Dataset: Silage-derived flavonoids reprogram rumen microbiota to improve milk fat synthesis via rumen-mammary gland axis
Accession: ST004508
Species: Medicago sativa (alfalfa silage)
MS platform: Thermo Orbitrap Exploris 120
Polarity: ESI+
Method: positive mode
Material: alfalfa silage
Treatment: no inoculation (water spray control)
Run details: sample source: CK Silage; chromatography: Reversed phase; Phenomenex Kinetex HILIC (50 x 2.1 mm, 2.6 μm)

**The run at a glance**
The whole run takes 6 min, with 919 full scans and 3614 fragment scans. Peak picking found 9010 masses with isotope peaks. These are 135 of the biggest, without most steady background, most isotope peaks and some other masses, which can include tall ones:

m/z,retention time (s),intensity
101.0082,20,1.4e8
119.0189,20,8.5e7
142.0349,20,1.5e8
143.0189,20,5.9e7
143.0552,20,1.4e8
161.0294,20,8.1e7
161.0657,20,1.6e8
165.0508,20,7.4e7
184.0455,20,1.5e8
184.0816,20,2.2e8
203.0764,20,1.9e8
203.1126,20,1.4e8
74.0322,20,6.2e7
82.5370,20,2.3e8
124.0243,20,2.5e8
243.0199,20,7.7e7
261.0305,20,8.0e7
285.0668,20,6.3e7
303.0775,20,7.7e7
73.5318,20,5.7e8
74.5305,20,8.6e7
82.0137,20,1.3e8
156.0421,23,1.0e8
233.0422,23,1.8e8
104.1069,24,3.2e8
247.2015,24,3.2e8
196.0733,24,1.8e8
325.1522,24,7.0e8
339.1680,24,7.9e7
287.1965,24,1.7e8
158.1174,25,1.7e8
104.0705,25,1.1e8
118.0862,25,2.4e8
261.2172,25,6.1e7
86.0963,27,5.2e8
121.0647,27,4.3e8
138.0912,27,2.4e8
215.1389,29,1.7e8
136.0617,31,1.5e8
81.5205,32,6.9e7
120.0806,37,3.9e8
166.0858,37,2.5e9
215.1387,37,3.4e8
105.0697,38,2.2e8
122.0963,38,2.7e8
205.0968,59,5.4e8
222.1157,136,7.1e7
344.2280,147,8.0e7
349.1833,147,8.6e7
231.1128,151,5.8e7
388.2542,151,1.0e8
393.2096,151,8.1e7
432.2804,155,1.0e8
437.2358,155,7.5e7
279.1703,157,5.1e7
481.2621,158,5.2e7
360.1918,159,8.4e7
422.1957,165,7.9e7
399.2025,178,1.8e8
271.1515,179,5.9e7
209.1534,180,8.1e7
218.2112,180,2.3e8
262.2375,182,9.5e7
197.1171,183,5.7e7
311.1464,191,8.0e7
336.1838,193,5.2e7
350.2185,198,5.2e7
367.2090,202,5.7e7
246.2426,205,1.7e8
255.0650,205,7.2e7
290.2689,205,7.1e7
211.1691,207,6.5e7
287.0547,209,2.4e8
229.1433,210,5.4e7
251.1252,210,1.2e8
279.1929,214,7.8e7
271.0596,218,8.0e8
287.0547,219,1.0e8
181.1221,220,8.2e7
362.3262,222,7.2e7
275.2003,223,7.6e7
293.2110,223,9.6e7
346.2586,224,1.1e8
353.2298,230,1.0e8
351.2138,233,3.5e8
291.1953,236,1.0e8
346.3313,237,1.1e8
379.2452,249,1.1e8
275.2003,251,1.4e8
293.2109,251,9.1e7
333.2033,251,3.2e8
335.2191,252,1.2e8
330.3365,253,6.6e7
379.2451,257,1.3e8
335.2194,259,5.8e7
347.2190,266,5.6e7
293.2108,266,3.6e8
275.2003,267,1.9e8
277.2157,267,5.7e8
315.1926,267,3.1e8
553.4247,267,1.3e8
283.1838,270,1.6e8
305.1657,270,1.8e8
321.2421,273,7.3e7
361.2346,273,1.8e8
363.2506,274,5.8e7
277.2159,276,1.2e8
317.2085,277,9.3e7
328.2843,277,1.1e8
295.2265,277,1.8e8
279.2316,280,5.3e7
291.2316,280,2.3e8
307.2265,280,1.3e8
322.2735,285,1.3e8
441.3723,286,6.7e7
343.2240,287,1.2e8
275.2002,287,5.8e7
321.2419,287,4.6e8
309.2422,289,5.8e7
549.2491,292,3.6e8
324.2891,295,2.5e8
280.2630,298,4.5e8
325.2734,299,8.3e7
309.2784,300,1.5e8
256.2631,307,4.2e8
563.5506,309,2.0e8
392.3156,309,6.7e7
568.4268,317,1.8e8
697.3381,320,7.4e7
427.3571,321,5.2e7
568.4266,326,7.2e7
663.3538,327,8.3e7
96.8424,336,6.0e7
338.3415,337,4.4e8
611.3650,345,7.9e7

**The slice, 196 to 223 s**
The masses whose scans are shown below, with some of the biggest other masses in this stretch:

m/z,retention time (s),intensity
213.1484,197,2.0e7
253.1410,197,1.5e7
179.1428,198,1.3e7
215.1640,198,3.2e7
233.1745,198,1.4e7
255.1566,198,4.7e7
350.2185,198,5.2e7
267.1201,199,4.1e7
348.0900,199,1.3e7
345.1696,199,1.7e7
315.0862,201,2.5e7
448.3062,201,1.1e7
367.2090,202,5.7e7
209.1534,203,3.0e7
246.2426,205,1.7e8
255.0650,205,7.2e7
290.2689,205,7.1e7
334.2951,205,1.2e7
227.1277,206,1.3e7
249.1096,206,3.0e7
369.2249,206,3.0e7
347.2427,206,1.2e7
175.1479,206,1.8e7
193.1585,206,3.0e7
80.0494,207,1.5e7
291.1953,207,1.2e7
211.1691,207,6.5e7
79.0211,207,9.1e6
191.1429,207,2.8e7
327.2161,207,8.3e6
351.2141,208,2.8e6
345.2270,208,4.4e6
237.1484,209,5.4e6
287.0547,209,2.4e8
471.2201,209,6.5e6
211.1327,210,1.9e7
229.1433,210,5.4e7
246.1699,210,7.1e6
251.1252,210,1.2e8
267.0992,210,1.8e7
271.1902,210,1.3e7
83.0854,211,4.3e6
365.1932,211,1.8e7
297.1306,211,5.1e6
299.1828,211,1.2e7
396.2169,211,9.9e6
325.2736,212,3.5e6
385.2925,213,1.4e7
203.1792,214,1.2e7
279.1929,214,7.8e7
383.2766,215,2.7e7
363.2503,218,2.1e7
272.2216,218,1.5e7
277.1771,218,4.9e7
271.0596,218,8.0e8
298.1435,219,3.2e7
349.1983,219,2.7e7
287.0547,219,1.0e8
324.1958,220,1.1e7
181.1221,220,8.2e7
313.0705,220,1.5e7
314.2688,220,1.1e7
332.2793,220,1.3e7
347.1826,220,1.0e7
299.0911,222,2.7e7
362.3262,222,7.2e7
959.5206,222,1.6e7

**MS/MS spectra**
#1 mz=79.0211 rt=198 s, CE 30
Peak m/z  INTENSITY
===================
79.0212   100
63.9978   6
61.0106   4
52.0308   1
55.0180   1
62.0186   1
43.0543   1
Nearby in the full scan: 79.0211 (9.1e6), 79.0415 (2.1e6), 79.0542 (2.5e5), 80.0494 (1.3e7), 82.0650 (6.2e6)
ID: Mass differences fit H2O to 61.0106. Likely Dimethyl sulfoxide, C[S+](C)[O-] (C2H6OS, [M+H]+). Estimated probability 0.84. Class: Sulfoxides.
Chance of each structure for C2H6OS [M+H]+:
- Dimethyl sulfoxide, C[S+](C)[O-] (0.84)
- 2-Mercaptoethanol, OCCS (0.09)
- other (0.07)

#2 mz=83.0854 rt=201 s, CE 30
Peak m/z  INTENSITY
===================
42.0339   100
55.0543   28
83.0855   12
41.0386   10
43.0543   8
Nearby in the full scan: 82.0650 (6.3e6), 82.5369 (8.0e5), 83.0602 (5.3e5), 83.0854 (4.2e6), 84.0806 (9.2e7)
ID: Mass differences fit C2H4 to 55.0543, C3H6 to 41.0386. Assigned ions: 55.0543 C4H7+, 43.0543 C3H7+, 41.0386 C3H5+. Ion formula C6H11+; adduct and structure open. Much of the strong signal is not assigned to this ion.

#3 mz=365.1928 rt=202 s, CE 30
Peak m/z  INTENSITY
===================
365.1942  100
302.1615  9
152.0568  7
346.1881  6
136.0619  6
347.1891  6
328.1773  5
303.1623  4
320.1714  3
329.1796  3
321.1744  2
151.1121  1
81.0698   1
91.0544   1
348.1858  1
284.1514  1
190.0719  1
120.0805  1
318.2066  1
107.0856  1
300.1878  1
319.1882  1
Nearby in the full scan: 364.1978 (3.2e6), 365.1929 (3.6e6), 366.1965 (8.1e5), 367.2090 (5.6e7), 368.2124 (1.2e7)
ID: Tentative composition C18H30NaO6+. Another ion of the same compound would help confirm this.

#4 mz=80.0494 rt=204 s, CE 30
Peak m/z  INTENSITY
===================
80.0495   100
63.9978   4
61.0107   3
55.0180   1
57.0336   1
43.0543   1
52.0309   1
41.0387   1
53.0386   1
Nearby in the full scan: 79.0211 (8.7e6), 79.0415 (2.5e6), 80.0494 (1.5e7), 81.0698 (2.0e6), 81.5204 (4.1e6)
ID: Mass differences fit HCN to 53.0386. Assigned ions: 53.0386 C4H5+, 41.0387 C3H5+. Tentative composition C5H6N+.

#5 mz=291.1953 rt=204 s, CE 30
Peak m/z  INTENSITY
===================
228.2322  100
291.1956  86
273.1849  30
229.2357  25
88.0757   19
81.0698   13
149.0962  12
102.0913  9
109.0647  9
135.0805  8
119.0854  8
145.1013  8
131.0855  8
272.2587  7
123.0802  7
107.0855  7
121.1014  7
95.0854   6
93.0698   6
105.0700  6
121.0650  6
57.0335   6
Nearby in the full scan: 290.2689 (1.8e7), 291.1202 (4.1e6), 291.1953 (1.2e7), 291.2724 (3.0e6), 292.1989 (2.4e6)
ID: Mass differences fit H2O to 273.1849. Assigned product ions: 273.1849 C18H25O2+, 149.0962 C10H13O+, 135.0805 C9H11O+, 119.0854 C9H11+, 109.0647 C7H9O+, 81.0698 C6H9+. Tentative composition C18H27O3+.

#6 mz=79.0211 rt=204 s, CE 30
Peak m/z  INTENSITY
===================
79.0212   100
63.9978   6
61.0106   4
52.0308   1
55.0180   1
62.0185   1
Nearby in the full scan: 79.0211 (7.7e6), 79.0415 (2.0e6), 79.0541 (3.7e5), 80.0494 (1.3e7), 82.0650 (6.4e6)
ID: Mass differences fit H2O to 61.0106. [M+H]+ of C2H6OS; best candidate, uncertain: Dimethyl sulfoxide, C[S+](C)[O-]. Estimated probability 0.54.
Chance of each structure for C2H6OS [M+H]+:
- Dimethyl sulfoxide, C[S+](C)[O-] (0.54)
- other (0.46)

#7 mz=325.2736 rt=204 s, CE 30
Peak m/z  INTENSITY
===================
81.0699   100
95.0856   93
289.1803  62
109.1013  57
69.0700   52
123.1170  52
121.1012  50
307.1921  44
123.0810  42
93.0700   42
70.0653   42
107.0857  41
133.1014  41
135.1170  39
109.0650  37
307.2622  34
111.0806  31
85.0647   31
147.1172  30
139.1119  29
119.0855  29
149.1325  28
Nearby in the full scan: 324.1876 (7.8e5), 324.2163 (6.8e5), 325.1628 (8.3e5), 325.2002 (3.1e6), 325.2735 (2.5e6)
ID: Mass differences fit H2O to 307.2622. By mass alone: 123.1170 C9H15+, 109.1013 C8H13+, 95.0856 C7H11+, 81.0699 C6H9+, 69.0700 C5H9+. The spectrum may be mixed.

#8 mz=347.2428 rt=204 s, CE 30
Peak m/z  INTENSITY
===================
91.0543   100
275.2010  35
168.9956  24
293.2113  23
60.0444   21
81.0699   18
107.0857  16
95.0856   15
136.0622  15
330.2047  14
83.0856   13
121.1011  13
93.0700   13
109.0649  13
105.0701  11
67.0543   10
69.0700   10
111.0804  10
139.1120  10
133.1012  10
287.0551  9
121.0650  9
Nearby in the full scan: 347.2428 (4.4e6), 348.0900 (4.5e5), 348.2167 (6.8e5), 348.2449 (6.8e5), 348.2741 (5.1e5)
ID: Assigned ions: 293.2113 C18H29O3+, 275.2010 C18H27O2+, 91.0543 C7H7+. Likely formula C18H34O6 ([M+H]+, ion C18H35O6+). Estimated probability 0.96.

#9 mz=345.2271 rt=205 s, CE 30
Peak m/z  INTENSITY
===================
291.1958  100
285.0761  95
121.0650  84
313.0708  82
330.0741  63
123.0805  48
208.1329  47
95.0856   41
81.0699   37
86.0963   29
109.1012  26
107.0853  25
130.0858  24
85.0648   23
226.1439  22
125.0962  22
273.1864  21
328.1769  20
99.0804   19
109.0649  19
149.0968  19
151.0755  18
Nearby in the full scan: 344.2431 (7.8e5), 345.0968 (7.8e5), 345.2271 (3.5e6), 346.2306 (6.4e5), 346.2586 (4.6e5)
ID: Mass differences fit 3 H2O to 291.1958. By mass alone: 123.0805 C8H11O+, 121.0650 C8H9O+, 95.0856 C7H11+, 86.0963 C5H12N+, 81.0699 C6H9+.

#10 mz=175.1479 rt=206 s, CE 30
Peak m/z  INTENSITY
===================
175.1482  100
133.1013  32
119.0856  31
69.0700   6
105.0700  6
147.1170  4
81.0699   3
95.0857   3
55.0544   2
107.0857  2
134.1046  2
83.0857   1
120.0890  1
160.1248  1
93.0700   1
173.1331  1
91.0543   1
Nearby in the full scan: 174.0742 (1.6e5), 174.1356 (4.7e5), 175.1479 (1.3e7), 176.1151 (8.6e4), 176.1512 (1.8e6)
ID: Assigned product ions: 133.1013 C10H13+, 119.0856 C9H11+, 69.0700 C5H9+. Ion formula C13H19+; adduct and structure open. Estimated probability 1.00.

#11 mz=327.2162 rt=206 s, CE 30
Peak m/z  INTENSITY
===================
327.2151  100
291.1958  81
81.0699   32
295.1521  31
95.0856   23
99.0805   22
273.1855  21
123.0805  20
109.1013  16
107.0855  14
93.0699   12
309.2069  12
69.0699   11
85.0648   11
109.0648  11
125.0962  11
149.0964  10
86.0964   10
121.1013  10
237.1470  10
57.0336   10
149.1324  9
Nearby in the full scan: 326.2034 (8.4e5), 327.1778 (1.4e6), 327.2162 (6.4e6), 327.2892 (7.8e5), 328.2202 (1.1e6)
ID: Mass differences fit H2O to 309.2069, 2 H2O to 291.1958, 3 H2O to 273.1855. By mass alone: 123.0805 C8H11O+, 109.1013 C8H13+, 99.0805 C6H11O+, 95.0856 C7H11+, 81.0699 C6H9+.

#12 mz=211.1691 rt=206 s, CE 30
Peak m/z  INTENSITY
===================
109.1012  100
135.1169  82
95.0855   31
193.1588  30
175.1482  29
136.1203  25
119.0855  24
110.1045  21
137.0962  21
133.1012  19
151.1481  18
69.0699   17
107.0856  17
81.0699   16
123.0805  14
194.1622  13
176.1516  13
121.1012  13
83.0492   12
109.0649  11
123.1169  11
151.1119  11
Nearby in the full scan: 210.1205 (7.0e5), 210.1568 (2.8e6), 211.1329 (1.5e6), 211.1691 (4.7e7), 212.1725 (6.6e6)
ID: Assigned ions: 135.1169 C10H15+, 109.1012 C8H13+. Ion formula C13H23O2+; adduct and structure open. Estimated probability 1.00.

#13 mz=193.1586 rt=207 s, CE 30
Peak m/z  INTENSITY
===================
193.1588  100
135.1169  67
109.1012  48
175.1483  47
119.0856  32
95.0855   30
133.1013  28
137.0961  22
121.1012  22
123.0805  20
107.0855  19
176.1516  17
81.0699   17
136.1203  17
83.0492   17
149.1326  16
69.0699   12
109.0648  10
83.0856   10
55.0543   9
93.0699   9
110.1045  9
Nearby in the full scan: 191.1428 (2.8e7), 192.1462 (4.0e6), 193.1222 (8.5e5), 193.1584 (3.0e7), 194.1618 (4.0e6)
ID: Comes out with scan 12, and together they fit one molecule, C13H22O2, as [M+H]+ there and [M+H-H2O]+ here. That would make the ion C13H21O+.

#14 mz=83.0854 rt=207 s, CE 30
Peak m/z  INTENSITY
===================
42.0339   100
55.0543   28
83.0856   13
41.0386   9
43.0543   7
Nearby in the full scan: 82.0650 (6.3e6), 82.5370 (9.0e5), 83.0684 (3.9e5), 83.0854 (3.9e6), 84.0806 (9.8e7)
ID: Mass differences fit C2H4 to 55.0543. Assigned product ions: 55.0543 C4H7+, 43.0543 C3H7+, 41.0386 C3H5+. Ion formula C6H11+; adduct and structure open. Much of the strong signal is not assigned to this ion.

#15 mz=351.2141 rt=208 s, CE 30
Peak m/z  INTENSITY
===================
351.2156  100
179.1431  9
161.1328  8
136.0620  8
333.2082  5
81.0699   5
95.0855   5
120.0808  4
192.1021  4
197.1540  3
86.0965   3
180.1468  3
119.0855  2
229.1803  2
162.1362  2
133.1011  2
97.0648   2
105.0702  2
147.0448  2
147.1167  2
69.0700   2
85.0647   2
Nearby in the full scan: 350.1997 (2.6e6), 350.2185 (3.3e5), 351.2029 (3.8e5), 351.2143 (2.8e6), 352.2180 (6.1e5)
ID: By mass alone: 161.1328 C12H17+, 136.0620 C5H6N5+, 120.0808 C8H10N+, 95.0855 C7H11+, 81.0699 C6H9+.

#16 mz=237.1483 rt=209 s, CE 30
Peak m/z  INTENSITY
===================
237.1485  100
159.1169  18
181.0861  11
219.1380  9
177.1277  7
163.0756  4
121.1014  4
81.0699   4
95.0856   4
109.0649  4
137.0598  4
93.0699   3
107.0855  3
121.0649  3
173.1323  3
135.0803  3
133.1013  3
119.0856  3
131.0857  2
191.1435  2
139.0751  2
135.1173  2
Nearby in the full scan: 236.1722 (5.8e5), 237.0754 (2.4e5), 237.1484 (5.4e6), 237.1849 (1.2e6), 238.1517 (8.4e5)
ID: Fragment formulas: 181.0861 C10H13O3+, 159.1169 C12H15+. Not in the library, but it fragments like Walleminone (C=C1CC(O)C(O)C(C)C(=O)CC2C1CC2(C)C) offset by -16.0313 = -CH4. 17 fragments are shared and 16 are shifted. So [M+H]+ of C14H20O3. The link is tentative.

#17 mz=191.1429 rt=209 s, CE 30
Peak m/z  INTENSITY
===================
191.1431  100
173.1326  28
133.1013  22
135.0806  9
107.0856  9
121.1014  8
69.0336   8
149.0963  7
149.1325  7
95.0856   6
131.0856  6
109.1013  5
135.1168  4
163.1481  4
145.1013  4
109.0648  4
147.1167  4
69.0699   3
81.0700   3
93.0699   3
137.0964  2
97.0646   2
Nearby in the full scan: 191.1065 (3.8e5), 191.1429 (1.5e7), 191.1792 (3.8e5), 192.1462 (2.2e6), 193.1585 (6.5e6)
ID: Fragments: 173.1326 C13H17+, 135.0806 C9H11O+, 133.1013 C10H13+, 121.1014 C9H13+, 107.0856 C8H11+, 69.0336 C4H5O+. Ion formula C13H19O+; adduct and structure open. Estimated probability 1.00.

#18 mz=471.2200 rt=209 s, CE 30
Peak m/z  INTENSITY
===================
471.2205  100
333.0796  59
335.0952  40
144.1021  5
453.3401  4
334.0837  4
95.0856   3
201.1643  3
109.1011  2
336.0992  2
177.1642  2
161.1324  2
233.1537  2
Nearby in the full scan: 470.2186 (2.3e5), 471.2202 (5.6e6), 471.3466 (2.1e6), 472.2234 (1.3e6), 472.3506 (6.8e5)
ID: Fragments: 335.0952 C11H20NaO10+, 333.0796 C11H18NaO10+, 95.0856 C7H11+. Likely formula C21H36O10 ([M+Na]+, ion C21H36NaO10+). Estimated probability 0.94.
Chance of each structure for C21H36O10 [M+Na]+:
- CC(C)=CCCC(C)=CCOC1OC(COC2OC(CO)C(O)C2O)C(O)C(O)C1O (0.09)
- Linalyl beta-vicianoside, C=CC(C)(CCC=C(C)C)OC1OC(COC2OCC(O)C(O)C2O)C(O)C(O)C1O (0.06)
- C=CC(C)(CCC=C(C)C)OC1OC(COC2OC(CO)C(O)C2O)C(O)C(O)C1O (0.05)
- C=CC(C)(CCC=C(C)C)OC1OC(COC2OCC(O)(CO)C2O)C(O)C(O)C1O (0.04)
- other (0.76)

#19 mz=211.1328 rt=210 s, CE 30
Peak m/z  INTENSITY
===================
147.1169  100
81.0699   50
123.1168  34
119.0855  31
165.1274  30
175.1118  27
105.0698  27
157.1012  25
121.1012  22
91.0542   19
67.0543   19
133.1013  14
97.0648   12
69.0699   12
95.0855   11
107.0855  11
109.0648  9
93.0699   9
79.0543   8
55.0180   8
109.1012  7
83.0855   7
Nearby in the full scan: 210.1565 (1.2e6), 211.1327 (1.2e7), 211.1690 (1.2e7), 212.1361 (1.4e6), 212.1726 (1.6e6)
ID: Fragment formulas: 147.1169 C11H15+, 81.0699 C6H9+. Ion formula C12H19O3+; adduct and structure open. Estimated probability 1.00.

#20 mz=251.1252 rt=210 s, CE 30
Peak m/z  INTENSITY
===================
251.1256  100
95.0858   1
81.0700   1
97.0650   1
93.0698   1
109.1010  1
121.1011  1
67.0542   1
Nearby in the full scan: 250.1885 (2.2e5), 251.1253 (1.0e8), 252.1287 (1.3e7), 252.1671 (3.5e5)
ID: Likely the lipid FA 12:2;O2 (C12H20O4, [M+Na]+). Another ion of the same compound would help confirm this. Estimated probability 0.70.

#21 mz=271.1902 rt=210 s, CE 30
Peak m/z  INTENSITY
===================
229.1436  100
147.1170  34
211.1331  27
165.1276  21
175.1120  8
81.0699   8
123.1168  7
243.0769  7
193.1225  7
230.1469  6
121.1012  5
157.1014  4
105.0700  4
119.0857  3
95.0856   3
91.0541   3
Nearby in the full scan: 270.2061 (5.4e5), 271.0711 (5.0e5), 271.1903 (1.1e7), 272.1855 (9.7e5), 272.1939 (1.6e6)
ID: Assigned product ions: 229.1436 C12H21O4+, 211.1331 C12H19O3+, 175.1120 C12H15O+, 165.1276 C11H17O+, 147.1170 C11H15+, 81.0699 C6H9+. Likely formula C15H26O4 ([M+H]+, ion C15H27O4+). Estimated probability 0.96.

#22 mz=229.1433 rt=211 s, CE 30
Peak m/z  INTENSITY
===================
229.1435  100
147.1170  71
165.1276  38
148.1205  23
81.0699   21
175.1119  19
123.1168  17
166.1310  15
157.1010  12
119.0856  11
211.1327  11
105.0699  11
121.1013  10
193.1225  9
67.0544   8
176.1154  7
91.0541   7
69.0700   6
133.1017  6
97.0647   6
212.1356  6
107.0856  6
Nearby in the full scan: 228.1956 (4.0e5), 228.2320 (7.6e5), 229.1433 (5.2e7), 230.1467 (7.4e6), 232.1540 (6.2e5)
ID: Comes out with scan 20, and the two masses fit one molecule, C12H20O4, as [M+Na]+ there and [M+H]+ here. Mass differences fit H2O to 211.1327, 2 H2O to 193.1225, 3 H2O to 175.1119, CH2O2 + H2O to 165.1276. Fragment formulas: 165.1276 C11H17O+, 147.1170 C11H15+, 81.0699 C6H9+. Likely the lipid FA 12:2;O2 (C12H20O4, [M+H]+). Estimated probability 0.75.

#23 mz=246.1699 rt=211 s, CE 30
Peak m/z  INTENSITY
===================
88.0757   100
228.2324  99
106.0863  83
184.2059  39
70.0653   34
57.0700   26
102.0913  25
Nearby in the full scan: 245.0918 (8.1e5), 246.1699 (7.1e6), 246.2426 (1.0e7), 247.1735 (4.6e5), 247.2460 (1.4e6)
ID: Elutes with scan 20, and together they fit one molecule, C12H20O4, as [M+Na]+ there and [M+NH4]+ here. The ion is then C12H24NO4+.

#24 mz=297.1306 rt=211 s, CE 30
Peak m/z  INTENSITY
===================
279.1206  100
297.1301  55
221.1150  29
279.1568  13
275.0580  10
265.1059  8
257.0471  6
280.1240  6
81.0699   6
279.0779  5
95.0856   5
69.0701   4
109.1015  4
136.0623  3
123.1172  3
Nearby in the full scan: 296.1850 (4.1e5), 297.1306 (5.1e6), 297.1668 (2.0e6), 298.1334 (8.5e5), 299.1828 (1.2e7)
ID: Peaks explained: 279.1206 C13H20NaO5+, 221.1150 C11H18NaO3+, 95.0856 C7H11+, 81.0699 C6H9+. Likely formula C13H22O6 ([M+Na]+, ion C13H22NaO6+). Estimated probability 0.97.

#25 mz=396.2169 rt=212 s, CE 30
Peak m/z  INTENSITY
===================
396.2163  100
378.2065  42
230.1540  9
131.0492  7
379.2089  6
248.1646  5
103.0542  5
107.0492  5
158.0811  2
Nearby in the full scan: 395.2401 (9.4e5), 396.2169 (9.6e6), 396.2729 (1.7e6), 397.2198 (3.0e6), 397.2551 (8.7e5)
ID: Fragments: 378.2065 C24H28NO3+, 248.1646 C15H22NO2+, 230.1540 C15H20NO+, 131.0492 C9H7O+, 107.0492 C7H7O+, 103.0542 C8H7+. Tentative composition C24H30NO4+. Estimated probability 0.80.

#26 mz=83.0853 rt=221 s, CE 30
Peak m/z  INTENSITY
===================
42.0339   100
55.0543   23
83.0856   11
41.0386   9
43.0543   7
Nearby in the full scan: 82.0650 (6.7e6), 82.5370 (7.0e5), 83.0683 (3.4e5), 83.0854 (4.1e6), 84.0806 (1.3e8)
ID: Mass differences fit C2H4 to 55.0543. Fragment formulas: 55.0543 C4H7+, 43.0543 C3H7+, 41.0386 C3H5+. Ion formula C6H11+; adduct and structure open. Much of the strong signal is not assigned to this ion.

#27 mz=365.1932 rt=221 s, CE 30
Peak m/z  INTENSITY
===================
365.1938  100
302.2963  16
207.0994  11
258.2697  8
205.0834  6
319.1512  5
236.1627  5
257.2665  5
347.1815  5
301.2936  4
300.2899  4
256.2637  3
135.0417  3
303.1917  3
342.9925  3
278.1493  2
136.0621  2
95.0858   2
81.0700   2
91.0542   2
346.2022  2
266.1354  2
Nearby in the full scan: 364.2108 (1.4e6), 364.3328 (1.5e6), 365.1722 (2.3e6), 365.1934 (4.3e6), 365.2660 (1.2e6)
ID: Mass differences fit C2H6O to 319.1512. Assigned product ions: 319.1512 C16H24NaO5+, 207.0994 C10H16NaO3+, 205.0834 C10H14NaO3+, 135.0417 C6H8NaO2+. Likely formula C18H30O6 ([M+Na]+, ion C18H30NaO6+). The spectrum may be mixed.

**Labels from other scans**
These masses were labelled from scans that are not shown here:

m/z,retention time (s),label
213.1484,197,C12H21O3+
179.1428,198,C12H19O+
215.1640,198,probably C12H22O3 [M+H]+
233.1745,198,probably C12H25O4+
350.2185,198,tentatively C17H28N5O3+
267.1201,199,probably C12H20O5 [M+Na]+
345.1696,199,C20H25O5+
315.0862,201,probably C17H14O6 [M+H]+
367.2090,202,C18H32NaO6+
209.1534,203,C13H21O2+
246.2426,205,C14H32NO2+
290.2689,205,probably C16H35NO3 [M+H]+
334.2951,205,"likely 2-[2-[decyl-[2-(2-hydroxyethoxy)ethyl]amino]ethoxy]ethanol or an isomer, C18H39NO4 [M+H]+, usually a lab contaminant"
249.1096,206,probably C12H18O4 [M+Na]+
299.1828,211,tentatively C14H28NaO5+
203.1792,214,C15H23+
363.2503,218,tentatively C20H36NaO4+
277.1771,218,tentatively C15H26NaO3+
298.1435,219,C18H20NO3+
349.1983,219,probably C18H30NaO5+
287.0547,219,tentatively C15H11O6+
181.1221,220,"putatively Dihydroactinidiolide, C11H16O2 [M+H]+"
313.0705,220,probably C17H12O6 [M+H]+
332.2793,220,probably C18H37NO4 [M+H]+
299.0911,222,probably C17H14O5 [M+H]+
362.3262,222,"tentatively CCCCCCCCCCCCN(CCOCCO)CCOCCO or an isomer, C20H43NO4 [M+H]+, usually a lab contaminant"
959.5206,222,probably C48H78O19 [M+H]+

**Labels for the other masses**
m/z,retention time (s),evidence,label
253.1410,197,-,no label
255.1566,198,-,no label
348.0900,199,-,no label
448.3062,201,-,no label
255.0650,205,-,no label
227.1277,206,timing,probably [M+H]+ of the molecule that gives 249.1096 (C12H18O4)
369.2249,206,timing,probably [M+Na]+ of the molecule that gives 347.2427 (C18H34O6)
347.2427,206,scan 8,probably C18H34O6 [M+H]+
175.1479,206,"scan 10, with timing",probably [M+H-2H2O]+ of the molecule that gives 211.1691 (C13H22O2)
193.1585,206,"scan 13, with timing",probably [M+H-H2O]+ of the molecule that gives 211.1691 (C13H22O2)
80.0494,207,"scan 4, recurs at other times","tentatively C5H6N+ (perhaps background, or a peak's tail)"
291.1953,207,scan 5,tentatively C18H27O3+
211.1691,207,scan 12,"C13H23O2+, which with 193.1585 and 175.1479 fits [M+H]+ of C13H22O2"
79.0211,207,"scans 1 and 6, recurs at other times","likely Dimethyl sulfoxide, C2H6OS [M+H]+, usually a lab contaminant (perhaps background, or a peak's tail)"
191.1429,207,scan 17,C13H19O+
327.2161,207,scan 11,no label
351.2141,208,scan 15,no label
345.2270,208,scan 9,no label
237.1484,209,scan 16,probably C14H20O3 [M+H]+
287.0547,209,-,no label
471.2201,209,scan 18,probably C21H36O10 [M+Na]+
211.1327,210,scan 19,C12H19O3+
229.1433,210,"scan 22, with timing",probably [M+H]+ of the molecule that gives 251.1252 (likely FA 12:2;O2)
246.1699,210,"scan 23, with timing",probably [M+NH4]+ of the molecule that gives 251.1252 (likely FA 12:2;O2)
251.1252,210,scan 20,"likely FA 12:2;O2, C12H20O4 [M+Na]+"
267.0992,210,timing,probably [M+K]+ of the molecule that gives 251.1252 (likely FA 12:2;O2)
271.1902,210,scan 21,probably C15H26O4 [M+H]+
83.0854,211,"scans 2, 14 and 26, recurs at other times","probably C6H11+ (the spectrum may be mixed) (perhaps background, or a peak's tail)"
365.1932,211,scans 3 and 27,probably C18H30O6 [M+Na]+ (the spectrum may be mixed)
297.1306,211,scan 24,probably C13H22O6 [M+Na]+
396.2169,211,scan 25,tentatively C24H30NO4+
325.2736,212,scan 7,no label
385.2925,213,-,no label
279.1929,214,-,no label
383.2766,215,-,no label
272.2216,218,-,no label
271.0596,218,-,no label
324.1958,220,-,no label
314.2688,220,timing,probably [M+H-H2O]+ of the molecule that gives 332.2793 (C18H37NO4)
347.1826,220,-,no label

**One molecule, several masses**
- At 206 s, 2 masses probably come from one molecule, C12H18O4: 249.1096 [M+Na]+ and 227.1277 [M+H]+.
- At 206 s, 2 masses probably come from one molecule, C18H34O6: 347.2427 [M+H]+ and 369.2249 [M+Na]+.
- At 207 s, 3 masses probably come from one molecule, C13H22O2: 211.1691 [M+H]+, 193.1585 [M+H-H2O]+ and 175.1479 [M+H-2H2O]+.
- At 210 s, 4 masses probably come from one molecule, likely FA 12:2;O2 (C12H20O4): 251.1252 [M+Na]+, 229.1433 [M+H]+, 246.1699 [M+NH4]+ and 267.0992 [M+K]+.
- At 220 s, 2 masses probably come from one molecule, C18H37NO4: 332.2793 [M+H]+ and 314.2688 [M+H-H2O]+.